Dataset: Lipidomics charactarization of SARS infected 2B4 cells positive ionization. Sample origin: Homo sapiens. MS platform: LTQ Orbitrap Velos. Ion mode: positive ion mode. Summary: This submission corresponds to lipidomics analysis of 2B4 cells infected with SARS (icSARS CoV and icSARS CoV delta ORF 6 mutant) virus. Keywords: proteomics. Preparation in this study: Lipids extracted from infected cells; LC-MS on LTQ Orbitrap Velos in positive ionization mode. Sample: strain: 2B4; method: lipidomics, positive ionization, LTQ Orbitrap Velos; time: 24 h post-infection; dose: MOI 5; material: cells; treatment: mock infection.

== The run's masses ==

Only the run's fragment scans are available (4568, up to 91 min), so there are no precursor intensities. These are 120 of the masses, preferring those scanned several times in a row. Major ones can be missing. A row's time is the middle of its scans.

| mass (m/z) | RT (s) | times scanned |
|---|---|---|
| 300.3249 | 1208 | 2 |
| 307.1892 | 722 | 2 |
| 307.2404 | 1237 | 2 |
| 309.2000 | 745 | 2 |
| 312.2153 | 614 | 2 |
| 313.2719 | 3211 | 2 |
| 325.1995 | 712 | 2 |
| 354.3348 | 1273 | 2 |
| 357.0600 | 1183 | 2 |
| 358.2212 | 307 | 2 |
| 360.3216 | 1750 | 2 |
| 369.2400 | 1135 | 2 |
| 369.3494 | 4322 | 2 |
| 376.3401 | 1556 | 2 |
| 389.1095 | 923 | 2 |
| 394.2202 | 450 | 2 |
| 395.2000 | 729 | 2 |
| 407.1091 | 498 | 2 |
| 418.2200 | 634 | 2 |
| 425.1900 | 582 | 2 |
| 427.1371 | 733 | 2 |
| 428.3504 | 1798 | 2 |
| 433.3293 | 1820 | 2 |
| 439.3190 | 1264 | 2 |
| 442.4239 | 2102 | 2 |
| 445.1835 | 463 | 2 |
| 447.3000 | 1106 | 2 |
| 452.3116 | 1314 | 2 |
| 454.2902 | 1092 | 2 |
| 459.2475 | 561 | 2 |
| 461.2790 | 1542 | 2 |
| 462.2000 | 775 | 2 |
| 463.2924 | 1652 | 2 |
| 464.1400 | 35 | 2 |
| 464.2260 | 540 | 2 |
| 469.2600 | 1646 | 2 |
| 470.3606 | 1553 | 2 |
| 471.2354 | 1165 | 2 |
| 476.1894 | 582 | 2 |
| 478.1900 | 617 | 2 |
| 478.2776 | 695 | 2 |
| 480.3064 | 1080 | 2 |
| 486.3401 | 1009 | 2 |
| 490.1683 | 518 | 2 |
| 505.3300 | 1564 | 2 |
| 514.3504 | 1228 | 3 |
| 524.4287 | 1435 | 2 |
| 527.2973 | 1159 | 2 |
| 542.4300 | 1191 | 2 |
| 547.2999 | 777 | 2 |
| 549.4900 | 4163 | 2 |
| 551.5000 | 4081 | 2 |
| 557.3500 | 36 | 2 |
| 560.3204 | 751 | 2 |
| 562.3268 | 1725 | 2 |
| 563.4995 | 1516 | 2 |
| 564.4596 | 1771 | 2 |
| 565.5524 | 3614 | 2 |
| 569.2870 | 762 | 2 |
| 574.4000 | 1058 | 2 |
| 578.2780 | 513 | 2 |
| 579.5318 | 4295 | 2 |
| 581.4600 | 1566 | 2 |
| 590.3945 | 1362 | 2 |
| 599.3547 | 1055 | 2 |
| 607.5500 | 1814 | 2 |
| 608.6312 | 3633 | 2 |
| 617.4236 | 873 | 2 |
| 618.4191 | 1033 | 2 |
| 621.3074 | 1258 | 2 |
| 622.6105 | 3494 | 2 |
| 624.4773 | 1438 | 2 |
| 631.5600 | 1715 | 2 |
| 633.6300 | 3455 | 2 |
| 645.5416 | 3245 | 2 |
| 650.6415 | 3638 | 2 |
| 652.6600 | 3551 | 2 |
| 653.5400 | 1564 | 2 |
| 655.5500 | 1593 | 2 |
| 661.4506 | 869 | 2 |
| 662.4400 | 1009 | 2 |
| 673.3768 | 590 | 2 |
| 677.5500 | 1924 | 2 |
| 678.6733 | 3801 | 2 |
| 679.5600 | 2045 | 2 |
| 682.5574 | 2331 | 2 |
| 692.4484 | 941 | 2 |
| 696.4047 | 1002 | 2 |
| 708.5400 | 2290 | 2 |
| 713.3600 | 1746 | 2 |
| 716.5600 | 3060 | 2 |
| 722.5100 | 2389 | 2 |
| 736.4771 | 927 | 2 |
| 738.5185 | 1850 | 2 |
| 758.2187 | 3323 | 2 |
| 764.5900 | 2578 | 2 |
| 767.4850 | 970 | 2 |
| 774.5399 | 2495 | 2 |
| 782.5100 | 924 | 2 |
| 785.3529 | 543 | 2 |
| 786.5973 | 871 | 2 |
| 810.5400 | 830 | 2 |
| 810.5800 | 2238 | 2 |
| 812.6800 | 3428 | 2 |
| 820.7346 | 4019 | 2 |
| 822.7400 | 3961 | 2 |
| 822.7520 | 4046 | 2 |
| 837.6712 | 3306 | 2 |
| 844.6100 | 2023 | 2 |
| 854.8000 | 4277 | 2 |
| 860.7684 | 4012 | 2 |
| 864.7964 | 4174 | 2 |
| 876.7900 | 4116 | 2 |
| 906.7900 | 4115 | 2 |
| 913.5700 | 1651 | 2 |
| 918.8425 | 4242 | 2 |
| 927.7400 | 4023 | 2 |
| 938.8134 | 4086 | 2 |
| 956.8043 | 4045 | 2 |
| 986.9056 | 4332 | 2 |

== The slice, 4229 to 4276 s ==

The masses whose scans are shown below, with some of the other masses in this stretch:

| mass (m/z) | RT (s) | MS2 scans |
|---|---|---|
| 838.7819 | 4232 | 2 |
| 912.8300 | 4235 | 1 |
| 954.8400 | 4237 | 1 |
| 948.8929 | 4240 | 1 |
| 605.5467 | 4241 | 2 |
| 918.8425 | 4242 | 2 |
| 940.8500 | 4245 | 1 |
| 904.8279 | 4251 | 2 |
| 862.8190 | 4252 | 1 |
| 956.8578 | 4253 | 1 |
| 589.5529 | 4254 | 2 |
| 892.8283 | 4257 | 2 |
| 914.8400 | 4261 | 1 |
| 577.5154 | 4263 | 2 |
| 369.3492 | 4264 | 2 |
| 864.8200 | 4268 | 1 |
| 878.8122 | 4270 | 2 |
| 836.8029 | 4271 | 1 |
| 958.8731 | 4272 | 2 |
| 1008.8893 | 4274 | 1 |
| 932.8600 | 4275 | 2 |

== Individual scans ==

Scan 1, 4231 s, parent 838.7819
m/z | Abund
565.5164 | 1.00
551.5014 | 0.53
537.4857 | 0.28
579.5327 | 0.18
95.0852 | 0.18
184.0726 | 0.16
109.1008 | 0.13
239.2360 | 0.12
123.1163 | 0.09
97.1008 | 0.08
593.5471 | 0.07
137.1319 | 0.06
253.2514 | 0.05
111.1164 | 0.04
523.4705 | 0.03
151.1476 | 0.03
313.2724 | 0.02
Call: Assigned product ions: 579.5327 C37H71O4+, 565.5164 C36H69O4+, 551.5014 C35H67O4+, 537.4857 C34H65O4+, 109.1008 C8H13+, 95.0852 C7H11+. Lipid: TG 49:0 (C52H100O6, [M+NH4]+).

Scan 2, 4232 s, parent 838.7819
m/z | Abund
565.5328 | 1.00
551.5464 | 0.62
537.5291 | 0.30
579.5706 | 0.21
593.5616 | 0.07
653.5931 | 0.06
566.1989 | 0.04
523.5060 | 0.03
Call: Tentative composition C52H104NO6+.

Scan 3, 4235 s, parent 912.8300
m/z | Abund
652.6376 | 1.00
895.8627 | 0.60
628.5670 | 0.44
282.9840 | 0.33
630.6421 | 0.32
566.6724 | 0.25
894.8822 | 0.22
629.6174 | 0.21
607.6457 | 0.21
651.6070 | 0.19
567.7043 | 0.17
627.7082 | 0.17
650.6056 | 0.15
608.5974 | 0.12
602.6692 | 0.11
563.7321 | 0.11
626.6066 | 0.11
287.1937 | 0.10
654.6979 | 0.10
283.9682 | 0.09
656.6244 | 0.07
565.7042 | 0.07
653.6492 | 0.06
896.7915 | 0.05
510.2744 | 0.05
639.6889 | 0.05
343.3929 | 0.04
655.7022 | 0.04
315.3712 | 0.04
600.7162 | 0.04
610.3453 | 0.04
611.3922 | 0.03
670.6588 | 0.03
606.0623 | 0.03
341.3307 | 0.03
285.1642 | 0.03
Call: Tentative composition C59H110NO5+. This scan alone may not settle the call.

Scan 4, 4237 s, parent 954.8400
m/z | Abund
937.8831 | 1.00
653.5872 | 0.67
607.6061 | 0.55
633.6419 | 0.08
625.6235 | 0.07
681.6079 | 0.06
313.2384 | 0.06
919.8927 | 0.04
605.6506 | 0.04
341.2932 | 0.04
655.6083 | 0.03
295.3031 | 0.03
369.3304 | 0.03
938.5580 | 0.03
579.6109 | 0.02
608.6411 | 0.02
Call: Tentative composition C61H112NO6+. This scan alone may not settle the call.

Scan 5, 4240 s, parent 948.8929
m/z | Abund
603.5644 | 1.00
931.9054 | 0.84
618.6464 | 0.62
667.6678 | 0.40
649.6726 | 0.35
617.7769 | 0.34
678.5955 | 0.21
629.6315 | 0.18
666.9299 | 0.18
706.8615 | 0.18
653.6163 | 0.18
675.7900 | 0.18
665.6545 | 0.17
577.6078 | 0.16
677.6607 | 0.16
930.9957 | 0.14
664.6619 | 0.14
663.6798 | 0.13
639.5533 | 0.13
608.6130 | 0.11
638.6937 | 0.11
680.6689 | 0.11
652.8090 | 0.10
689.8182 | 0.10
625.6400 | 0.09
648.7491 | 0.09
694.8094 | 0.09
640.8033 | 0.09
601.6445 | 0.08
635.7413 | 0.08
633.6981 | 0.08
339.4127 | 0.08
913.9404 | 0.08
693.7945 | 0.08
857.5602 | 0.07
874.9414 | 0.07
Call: Ion formula C60H118NO6+; adduct and structure open. This scan alone may not settle the call.

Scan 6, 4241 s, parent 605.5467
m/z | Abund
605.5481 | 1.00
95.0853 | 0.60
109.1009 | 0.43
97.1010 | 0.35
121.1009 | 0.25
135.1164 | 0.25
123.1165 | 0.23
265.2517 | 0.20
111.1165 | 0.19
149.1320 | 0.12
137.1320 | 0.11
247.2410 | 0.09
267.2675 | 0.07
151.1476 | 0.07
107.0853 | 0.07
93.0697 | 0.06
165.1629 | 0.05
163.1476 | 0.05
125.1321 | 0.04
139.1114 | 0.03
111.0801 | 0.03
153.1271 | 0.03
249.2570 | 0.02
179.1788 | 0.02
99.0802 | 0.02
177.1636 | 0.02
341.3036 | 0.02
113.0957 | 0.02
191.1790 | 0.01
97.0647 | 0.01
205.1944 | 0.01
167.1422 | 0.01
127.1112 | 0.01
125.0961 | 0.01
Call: Fragment formulas: 121.1009 C9H13+, 109.1009 C8H13+, 97.1010 C7H13+, 95.0853 C7H11+. Ion formula C39H73O4+; adduct and structure open. Confidence 0.96. Likely class: Glycerolipids.

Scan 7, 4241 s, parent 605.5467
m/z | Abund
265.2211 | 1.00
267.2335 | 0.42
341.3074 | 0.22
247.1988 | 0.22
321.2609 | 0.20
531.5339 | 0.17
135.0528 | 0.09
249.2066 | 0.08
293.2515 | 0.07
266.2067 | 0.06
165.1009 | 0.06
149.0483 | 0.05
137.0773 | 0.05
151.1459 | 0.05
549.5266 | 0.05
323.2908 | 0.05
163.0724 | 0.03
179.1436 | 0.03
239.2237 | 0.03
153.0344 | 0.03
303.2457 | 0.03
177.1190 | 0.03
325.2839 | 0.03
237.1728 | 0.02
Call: Ion formula C39H73O4+; adduct and structure open. This scan alone may not settle the call.

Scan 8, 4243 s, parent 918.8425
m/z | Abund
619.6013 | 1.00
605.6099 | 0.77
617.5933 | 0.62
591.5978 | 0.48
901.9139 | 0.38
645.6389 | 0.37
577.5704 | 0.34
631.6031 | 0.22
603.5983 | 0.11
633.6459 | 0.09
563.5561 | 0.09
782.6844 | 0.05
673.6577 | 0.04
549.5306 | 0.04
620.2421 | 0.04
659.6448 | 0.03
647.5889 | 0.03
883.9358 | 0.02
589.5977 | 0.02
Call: Tentative composition C58H112NO6+. This scan alone may not settle the call.

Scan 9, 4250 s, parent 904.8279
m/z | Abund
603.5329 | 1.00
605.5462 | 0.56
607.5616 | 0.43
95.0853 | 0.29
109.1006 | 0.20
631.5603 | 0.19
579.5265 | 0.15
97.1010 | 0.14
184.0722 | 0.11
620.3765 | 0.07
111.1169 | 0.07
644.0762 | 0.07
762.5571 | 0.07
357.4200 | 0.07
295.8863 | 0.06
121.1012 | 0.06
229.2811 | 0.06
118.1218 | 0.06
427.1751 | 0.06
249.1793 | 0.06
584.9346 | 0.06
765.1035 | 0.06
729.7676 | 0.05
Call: Fragment formulas: 607.5616 C39H75O4+, 605.5462 C39H73O4+, 603.5329 C39H71O4+, 95.0853 C7H11+. Lipid: TG 54:2 (C57H106O6, [M+NH4]+). Only the total of carbons and double bonds is known.

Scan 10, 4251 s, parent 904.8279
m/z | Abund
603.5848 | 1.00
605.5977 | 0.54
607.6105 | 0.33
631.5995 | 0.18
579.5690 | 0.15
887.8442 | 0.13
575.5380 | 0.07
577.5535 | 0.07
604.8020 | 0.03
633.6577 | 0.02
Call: Tentative composition C57H110NO6+.

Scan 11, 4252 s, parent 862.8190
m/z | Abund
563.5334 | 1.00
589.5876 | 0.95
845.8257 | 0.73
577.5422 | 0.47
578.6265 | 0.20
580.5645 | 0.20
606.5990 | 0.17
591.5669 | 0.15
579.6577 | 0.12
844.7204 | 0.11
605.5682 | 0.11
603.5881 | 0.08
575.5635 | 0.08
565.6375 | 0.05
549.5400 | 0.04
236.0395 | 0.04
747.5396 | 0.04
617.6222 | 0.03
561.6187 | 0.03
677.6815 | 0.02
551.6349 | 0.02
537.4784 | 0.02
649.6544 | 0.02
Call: Assigned ions: 591.5669 C39H75O3+, 589.5876 C40H77O2+, 580.5645 C37H74NO3+. Tentative composition C55H108NO5+.

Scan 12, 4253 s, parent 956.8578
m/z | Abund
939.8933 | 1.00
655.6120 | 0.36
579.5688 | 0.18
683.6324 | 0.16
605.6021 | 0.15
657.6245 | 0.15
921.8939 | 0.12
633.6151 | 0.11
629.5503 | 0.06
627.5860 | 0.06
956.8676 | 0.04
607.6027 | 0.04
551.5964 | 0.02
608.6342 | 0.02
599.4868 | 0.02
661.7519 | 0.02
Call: Tentative composition C61H114NO6+. This scan alone may not settle the call.

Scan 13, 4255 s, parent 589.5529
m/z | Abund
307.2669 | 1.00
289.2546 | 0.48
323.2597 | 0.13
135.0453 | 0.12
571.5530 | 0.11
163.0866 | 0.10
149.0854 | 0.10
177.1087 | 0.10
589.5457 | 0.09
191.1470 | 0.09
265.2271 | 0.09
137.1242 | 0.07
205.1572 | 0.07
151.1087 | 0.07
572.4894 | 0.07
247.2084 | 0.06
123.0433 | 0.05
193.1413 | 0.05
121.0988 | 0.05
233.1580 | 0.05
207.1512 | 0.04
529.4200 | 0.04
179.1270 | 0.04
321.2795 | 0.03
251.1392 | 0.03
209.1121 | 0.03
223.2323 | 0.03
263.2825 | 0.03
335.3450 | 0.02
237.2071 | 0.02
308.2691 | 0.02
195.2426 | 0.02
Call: Tentative composition C39H73O3+. This scan alone may not settle the call. Some main peaks are unassigned, so the spectrum may be mixed.

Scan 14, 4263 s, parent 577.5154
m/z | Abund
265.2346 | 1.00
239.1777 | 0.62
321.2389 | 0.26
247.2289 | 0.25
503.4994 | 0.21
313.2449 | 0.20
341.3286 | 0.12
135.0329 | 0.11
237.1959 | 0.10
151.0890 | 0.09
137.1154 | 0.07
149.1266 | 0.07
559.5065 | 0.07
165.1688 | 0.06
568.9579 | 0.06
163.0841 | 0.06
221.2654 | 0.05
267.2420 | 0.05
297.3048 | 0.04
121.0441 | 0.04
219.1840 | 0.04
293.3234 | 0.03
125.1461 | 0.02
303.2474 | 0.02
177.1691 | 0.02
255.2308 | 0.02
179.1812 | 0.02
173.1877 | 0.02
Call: Ion formula C37H69O4+; adduct and structure open. This scan alone may not settle the call.

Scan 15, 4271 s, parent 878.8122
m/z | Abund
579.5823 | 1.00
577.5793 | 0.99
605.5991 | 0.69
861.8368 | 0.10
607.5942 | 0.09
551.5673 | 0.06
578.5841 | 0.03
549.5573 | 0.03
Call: Tentative composition C55H108NO6+. This scan alone may not settle the call.

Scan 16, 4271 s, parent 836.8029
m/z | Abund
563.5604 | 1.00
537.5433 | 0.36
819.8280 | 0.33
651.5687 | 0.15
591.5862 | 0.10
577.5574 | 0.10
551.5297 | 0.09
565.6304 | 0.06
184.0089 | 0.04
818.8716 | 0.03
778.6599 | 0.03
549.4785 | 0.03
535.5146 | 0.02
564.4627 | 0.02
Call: Tentative composition C53H106NO5+. This scan alone may not settle the call. Confidence 0.75.

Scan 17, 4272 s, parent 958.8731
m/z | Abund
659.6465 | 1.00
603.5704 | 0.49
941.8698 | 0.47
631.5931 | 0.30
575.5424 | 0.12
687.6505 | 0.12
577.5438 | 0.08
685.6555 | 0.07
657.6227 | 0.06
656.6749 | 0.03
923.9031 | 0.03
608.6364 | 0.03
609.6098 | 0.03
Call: Ion formula C61H116NO6+; adduct and structure open. This scan alone may not settle the call.

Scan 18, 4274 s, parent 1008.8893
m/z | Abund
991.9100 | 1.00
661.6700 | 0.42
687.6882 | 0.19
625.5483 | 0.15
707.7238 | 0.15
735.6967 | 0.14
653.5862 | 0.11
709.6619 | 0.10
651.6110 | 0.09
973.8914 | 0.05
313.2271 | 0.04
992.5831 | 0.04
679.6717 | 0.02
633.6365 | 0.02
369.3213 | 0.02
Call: Tentative composition C65H118NO6+. This scan alone may not settle the call.

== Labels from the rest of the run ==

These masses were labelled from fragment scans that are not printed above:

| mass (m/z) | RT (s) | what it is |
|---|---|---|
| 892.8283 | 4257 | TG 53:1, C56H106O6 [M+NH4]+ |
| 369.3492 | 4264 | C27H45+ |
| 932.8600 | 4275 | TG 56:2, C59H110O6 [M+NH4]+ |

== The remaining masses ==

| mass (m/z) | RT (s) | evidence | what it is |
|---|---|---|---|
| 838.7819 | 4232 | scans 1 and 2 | TG 49:0, C52H100O6 [M+NH4]+ |
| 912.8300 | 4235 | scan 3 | tentatively C59H110NO5+ |
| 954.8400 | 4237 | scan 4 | tentatively C61H112NO6+ |
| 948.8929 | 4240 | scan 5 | probably C60H118NO6+ |
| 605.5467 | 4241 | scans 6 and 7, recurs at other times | C39H73O4+ (perhaps background, or a peak's tail) |
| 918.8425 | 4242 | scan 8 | tentatively C58H112NO6+ |
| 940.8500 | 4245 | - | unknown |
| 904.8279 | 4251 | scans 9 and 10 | TG 54:2, C57H106O6 [M+NH4]+ |
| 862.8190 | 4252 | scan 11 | tentatively C55H108NO5+ |
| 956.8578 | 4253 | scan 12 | tentatively C61H114NO6+ |
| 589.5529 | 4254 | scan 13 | tentatively C39H73O3+ (the spectrum may be mixed) |
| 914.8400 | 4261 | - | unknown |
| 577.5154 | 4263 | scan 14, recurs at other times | probably C37H69O4+ (perhaps background, or a peak's tail) |
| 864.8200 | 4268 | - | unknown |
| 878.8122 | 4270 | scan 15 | tentatively C55H108NO6+ |
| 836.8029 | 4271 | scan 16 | tentatively C53H106NO5+ |
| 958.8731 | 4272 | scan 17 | probably C61H116NO6+ |
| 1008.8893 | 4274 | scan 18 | tentatively C65H118NO6+ |